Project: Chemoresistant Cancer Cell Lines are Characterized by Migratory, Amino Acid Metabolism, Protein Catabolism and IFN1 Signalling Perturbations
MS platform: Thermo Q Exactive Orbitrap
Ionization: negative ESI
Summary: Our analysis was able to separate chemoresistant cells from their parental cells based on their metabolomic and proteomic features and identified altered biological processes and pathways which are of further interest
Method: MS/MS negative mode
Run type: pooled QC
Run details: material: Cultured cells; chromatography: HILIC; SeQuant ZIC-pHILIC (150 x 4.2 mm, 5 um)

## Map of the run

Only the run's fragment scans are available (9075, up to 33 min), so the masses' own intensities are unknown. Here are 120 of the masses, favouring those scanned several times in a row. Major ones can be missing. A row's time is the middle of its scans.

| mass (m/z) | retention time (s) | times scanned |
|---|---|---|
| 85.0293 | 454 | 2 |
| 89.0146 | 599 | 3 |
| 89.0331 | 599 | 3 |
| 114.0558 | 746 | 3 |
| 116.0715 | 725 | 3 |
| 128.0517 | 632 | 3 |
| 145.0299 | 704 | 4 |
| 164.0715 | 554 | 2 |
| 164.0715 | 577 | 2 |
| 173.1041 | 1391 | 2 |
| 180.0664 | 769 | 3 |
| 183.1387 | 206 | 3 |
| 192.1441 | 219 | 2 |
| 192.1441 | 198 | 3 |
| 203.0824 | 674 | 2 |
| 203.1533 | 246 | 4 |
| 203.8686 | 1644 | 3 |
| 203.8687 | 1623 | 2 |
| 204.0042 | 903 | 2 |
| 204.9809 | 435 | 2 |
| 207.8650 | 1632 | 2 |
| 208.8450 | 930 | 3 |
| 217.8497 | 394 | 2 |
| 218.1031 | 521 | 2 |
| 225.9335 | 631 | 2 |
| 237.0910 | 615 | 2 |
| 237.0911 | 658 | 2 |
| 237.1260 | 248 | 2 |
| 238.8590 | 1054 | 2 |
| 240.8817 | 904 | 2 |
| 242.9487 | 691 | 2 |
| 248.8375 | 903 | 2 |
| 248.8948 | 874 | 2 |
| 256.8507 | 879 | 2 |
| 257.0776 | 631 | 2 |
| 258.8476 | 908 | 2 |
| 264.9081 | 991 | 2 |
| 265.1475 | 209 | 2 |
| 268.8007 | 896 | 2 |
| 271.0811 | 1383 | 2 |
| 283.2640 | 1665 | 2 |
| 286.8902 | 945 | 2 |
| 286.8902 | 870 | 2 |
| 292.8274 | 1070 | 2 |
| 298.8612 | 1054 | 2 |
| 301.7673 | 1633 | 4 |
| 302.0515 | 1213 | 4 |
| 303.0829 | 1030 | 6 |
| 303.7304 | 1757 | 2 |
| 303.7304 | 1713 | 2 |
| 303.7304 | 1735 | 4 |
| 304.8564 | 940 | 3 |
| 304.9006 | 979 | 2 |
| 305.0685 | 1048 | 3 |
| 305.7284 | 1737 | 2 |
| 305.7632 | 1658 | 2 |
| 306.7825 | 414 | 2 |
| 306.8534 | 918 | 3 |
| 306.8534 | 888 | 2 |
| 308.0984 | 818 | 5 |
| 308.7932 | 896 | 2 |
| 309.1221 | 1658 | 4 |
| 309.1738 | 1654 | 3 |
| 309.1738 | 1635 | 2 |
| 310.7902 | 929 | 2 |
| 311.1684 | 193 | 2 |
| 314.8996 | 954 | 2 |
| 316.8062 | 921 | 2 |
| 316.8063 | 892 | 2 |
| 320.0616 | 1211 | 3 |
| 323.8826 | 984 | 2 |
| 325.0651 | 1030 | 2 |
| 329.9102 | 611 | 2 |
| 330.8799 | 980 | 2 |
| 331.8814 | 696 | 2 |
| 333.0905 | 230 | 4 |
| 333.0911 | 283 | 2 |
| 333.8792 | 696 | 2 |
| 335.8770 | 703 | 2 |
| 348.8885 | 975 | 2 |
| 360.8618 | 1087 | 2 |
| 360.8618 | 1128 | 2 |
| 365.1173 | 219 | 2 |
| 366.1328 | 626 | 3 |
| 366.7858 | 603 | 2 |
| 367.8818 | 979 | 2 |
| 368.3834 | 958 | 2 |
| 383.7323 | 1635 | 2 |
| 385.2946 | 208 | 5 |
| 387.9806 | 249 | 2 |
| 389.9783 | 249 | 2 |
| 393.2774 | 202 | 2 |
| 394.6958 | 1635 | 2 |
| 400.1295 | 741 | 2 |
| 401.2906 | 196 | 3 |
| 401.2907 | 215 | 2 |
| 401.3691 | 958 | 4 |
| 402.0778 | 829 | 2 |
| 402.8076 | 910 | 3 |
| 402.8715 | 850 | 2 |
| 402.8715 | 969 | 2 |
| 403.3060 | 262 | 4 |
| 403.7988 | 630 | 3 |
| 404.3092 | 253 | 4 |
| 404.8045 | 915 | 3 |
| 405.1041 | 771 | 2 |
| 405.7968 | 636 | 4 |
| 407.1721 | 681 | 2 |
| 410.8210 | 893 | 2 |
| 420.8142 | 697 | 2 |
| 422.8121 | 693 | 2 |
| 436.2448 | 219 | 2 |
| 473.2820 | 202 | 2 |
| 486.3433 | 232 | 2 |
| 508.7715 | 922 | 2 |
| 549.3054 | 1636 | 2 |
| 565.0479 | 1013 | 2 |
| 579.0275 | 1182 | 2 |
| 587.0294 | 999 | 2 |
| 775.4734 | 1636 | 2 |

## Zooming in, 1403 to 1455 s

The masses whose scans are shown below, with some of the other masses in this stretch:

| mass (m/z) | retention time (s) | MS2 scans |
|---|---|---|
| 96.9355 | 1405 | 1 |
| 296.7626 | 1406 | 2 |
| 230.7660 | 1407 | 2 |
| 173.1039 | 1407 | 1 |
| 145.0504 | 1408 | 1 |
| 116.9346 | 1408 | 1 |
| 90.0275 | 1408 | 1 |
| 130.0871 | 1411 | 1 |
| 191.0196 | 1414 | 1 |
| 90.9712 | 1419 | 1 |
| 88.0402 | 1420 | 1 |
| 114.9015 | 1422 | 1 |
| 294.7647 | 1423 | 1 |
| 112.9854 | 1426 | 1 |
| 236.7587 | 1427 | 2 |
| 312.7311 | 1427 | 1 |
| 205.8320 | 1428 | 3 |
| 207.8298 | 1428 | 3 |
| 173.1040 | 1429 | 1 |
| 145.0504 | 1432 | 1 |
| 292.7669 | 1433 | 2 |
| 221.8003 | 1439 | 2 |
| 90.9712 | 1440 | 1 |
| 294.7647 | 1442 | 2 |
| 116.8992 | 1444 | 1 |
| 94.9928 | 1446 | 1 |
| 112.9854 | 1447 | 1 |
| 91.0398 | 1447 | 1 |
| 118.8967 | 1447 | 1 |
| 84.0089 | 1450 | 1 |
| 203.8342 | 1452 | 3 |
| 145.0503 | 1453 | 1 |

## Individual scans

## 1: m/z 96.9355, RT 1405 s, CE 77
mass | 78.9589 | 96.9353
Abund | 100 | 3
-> Likely inorganic or metal-containing ion. The spectrum may be mixed.

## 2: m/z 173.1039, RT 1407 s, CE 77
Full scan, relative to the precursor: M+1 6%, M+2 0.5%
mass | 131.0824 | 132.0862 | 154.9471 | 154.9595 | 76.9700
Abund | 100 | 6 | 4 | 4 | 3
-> Level 2: Arginine | C6H14N4O2 | [M-H]- | C(CNC(=N)N)CC(N)C(=O)O.
Peak formulas, by exact mass:
  131.0824 = C5H11N2O2- (loss of CH2N2)

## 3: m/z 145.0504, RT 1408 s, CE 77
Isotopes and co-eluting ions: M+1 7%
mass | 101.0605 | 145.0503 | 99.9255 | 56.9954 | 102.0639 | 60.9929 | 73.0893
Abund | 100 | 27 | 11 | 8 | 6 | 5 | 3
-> The ion is C6H9O4-.
Peak formulas, by exact mass:
  60.9929 = CHO3- (loss of C5H8O)
  101.0605 = C5H9O2- (loss of CO2)
  145.0503 = C6H9O4- (precursor)

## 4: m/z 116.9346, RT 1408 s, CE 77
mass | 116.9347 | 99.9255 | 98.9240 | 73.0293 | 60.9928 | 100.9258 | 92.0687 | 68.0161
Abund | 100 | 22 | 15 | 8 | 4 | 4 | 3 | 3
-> Likely inorganic or metal-containing ion. The spectrum may be mixed.

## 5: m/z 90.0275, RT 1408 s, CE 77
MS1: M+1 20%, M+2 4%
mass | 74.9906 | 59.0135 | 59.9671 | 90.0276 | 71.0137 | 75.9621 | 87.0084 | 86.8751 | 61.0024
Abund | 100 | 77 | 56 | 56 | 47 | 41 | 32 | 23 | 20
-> Not annotated.

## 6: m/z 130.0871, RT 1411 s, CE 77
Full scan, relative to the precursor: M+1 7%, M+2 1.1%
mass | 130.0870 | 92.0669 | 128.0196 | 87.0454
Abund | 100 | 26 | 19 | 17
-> Likely formula C6H13NO2 ([M-H]-, ion C6H12NO2-).

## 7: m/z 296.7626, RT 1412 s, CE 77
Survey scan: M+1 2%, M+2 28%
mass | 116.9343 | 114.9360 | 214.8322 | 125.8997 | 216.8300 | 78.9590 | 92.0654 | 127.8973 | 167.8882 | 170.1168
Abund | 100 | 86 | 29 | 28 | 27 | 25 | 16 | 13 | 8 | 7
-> Likely inorganic or metal-containing ion.

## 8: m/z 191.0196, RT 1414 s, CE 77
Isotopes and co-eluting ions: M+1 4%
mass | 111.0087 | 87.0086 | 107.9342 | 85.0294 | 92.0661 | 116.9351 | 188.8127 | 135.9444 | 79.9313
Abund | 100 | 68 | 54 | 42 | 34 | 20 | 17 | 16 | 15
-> No annotation.

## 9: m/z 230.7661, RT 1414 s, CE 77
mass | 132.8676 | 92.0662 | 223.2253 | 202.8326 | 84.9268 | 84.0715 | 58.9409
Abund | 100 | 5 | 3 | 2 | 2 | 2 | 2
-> Likely inorganic or metal-containing ion.

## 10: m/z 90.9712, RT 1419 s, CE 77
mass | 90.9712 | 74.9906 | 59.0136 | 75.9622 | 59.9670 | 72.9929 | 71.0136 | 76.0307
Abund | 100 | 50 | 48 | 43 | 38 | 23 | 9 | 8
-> No annotation.

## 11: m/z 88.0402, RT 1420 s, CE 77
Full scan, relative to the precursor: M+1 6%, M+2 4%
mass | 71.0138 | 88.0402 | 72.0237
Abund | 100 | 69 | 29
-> Likely formula C3H7NO2 ([M-H]-, ion C3H6NO2-).
Structure candidates for C3H7NO2 [M-H]-, most likely first:
  Lactamide, CC(O)C(N)=O, p=16%
  Alanine, CC(N)C(=O)O, p=9%
  other, p=75%
Peak formulas, by exact mass:
  71.0138 = C3H3O2- (loss of NH3)
  88.0402 = C3H6NO2- (precursor)

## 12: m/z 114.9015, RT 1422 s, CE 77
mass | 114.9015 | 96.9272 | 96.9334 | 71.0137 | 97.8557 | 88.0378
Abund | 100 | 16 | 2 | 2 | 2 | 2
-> Likely inorganic or metal-containing ion.

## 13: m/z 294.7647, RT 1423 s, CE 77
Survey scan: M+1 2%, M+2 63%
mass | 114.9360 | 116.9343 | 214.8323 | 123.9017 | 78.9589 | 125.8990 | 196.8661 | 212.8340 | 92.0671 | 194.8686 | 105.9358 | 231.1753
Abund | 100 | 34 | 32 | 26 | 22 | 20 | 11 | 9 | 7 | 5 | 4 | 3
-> Likely inorganic or metal-containing ion.

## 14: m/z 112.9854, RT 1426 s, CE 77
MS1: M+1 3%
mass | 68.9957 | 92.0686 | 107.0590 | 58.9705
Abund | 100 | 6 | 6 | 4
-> Tentatively Trifluoroacetic acid, O=C(O)C(F)(F)F (C2HF3O2, [M-H]-). Likely class: Carboxylic acids and derivatives.
Structure candidates for C2HF3O2 [M-H]-, most likely first:
  Trifluoroacetic acid, O=C(O)C(F)(F)F, p=60%
  2,2-difluoro-2-hydroxyacetyl fluoride, O=C(F)C(O)(F)F, p=7%
  3,3,4-trifluorodioxetane, FC1OOC1(F)F, p=5%
  other, p=28%
Peak formulas, by exact mass:
  68.9957 = CF3- (loss of CO2)

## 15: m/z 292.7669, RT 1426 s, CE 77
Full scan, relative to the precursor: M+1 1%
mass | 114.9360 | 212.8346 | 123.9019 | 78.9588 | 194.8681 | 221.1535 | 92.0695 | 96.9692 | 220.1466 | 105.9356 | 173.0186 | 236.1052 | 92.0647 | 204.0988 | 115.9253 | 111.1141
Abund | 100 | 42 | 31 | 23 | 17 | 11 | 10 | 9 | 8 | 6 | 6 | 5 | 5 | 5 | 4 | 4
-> Likely inorganic or metal-containing ion.

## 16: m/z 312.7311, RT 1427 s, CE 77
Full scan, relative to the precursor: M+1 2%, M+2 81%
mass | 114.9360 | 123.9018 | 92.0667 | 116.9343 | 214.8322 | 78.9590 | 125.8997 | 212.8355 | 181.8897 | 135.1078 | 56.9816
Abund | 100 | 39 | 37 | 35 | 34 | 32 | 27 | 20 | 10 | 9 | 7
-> Likely inorganic or metal-containing ion.

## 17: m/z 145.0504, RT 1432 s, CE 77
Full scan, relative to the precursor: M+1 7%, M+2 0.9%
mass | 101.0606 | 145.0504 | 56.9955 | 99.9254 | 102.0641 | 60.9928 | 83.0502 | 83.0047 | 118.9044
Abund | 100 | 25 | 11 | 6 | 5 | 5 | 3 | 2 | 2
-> The ion is C6H9O4-.
Peak formulas, by exact mass:
  60.9928 = CHO3- (loss of C5H8O)
  101.0606 = C5H9O2- (loss of CO2)
  145.0504 = C6H9O4- (precursor)

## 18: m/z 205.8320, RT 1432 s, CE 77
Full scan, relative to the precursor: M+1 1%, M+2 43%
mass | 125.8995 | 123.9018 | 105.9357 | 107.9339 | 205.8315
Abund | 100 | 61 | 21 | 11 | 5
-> Likely inorganic or metal-containing ion.

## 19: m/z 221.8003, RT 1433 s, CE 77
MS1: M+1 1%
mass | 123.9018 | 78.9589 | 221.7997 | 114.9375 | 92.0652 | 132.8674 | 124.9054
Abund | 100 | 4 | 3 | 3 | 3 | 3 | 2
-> Likely inorganic or metal-containing ion.

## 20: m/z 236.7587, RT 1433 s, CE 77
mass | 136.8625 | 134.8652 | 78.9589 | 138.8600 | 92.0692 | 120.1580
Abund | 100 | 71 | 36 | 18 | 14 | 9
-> Likely inorganic or metal-containing ion.

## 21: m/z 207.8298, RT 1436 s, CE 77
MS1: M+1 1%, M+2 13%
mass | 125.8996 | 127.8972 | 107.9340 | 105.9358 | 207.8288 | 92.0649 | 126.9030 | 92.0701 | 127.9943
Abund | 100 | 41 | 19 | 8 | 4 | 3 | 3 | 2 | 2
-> Likely inorganic or metal-containing ion.

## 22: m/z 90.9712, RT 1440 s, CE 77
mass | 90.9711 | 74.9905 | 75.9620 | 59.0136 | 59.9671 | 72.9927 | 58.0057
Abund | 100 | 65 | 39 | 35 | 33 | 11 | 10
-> No annotation.

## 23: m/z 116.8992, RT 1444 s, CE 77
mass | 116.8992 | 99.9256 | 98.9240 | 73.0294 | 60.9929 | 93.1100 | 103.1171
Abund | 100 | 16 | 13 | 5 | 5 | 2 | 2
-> Likely inorganic or metal-containing ion. The spectrum may be mixed.

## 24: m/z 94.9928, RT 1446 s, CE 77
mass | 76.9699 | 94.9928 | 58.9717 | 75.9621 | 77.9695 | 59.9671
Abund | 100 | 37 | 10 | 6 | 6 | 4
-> Likely inorganic or metal-containing ion. The spectrum may be mixed.

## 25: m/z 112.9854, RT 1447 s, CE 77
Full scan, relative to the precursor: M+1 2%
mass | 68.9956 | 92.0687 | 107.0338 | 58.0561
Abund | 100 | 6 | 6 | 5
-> [M-H]- of C2HF3O2, probably Trifluoroacetic acid, O=C(O)C(F)(F)F. Likely class: Carboxylic acids and derivatives.
Structure candidates for C2HF3O2 [M-H]-, most likely first:
  Trifluoroacetic acid, O=C(O)C(F)(F)F, p=77%
  other, p=23%
Peak formulas, by exact mass:
  68.9956 = CF3- (loss of CO2)

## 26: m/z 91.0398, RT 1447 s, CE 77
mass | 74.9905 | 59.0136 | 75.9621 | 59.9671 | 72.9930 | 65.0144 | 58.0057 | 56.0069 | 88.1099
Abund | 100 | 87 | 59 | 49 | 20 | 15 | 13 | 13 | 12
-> Best ion formula, uncertain: C3H7O3-. The spectrum may be mixed.

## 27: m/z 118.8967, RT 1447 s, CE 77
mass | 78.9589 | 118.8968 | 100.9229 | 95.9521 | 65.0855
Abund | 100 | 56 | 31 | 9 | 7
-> Likely inorganic or metal-containing ion. The spectrum may be mixed.

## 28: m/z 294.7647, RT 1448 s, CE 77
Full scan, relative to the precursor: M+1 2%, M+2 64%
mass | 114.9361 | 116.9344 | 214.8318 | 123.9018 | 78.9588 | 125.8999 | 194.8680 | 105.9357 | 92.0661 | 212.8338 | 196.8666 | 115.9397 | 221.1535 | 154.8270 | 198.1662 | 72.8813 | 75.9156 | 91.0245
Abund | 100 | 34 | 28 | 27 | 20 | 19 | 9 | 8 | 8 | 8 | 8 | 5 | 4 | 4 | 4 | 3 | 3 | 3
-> Likely inorganic or metal-containing ion.

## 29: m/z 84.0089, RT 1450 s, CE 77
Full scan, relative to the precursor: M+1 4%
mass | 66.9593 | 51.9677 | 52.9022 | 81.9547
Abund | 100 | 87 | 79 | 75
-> Likely formula C3H3NO2 ([M-H]-, ion C3H2NO2-).

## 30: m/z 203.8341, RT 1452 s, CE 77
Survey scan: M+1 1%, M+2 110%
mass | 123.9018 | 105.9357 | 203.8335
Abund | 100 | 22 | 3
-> Likely inorganic or metal-containing ion.

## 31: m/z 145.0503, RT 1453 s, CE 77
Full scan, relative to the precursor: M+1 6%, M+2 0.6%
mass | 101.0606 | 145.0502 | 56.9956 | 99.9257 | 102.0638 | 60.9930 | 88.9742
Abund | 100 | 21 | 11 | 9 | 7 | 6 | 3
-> The ion is C6H9O4-.
Peak formulas, by exact mass:
  60.9930 = CHO3- (loss of C5H8O)
  101.0606 = C5H9O2- (loss of CO2)
  145.0502 = C6H9O4- (precursor)

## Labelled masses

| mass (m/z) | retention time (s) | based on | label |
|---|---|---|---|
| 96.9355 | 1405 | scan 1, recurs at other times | probably an inorganic or metal-containing ion (perhaps background, or a peak's tail) |
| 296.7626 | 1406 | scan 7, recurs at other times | probably an inorganic or metal-containing ion (perhaps background, or a peak's tail) |
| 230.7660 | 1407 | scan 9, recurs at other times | probably an inorganic or metal-containing ion (perhaps background, or a peak's tail) |
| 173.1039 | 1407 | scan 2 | putatively Arginine, C6H14N4O2 [M-H]- |
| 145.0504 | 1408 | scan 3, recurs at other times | C6H9O4- (perhaps background, or a peak's tail) |
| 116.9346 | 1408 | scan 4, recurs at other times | probably an inorganic or metal-containing ion (perhaps background, or a peak's tail) |
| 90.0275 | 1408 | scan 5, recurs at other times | unassigned (perhaps background, or a peak's tail) |
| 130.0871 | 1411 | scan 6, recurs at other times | probably C6H13NO2 [M-H]- (perhaps background, or a peak's tail) |
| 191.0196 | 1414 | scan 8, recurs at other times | unassigned (perhaps background, or a peak's tail) |
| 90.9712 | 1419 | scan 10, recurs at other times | unassigned (perhaps background, or a peak's tail) |
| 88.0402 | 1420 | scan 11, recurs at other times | probably C3H7NO2 [M-H]- (perhaps background, or a peak's tail) |
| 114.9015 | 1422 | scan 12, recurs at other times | probably an inorganic or metal-containing ion (perhaps background, or a peak's tail) |
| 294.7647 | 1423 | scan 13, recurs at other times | probably an inorganic or metal-containing ion (perhaps background, or a peak's tail) |
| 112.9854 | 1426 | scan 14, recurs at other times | tentatively Trifluoroacetic acid, C2HF3O2 [M-H]-, usually a lab contaminant (perhaps background, or a peak's tail) |
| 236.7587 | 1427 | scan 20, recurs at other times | probably an inorganic or metal-containing ion (perhaps background, or a peak's tail) |
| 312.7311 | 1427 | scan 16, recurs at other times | probably an inorganic or metal-containing ion (perhaps background, or a peak's tail) |
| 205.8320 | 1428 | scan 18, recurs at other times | probably an inorganic or metal-containing ion (perhaps background, or a peak's tail) |
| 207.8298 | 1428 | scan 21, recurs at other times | probably an inorganic or metal-containing ion (perhaps background, or a peak's tail) |
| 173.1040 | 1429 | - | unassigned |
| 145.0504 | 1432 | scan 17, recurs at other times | C6H9O4- (perhaps background, or a peak's tail) |
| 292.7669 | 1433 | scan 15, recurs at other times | probably an inorganic or metal-containing ion (perhaps background, or a peak's tail) |
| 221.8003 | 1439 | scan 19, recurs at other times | probably an inorganic or metal-containing ion (perhaps background, or a peak's tail) |
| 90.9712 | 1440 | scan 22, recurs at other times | unassigned (perhaps background, or a peak's tail) |
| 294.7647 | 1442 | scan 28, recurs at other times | probably an inorganic or metal-containing ion (perhaps background, or a peak's tail) |
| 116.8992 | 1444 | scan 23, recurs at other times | probably an inorganic or metal-containing ion (perhaps background, or a peak's tail) |
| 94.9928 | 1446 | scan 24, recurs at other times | probably an inorganic or metal-containing ion (perhaps background, or a peak's tail) |
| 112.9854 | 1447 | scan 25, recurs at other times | likely Trifluoroacetic acid, C2HF3O2 [M-H]-, usually a lab contaminant (perhaps background, or a peak's tail) |
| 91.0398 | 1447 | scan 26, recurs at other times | tentatively C3H7O3- (the spectrum may be mixed) (perhaps background, or a peak's tail) |
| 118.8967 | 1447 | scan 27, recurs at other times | probably an inorganic or metal-containing ion (perhaps background, or a peak's tail) |
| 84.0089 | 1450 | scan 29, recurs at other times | probably C3H3NO2 [M-H]- (perhaps background, or a peak's tail) |
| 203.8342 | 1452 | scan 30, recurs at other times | probably an inorganic or metal-containing ion (perhaps background, or a peak's tail) |
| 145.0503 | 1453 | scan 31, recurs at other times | C6H9O4- (perhaps background, or a peak's tail) |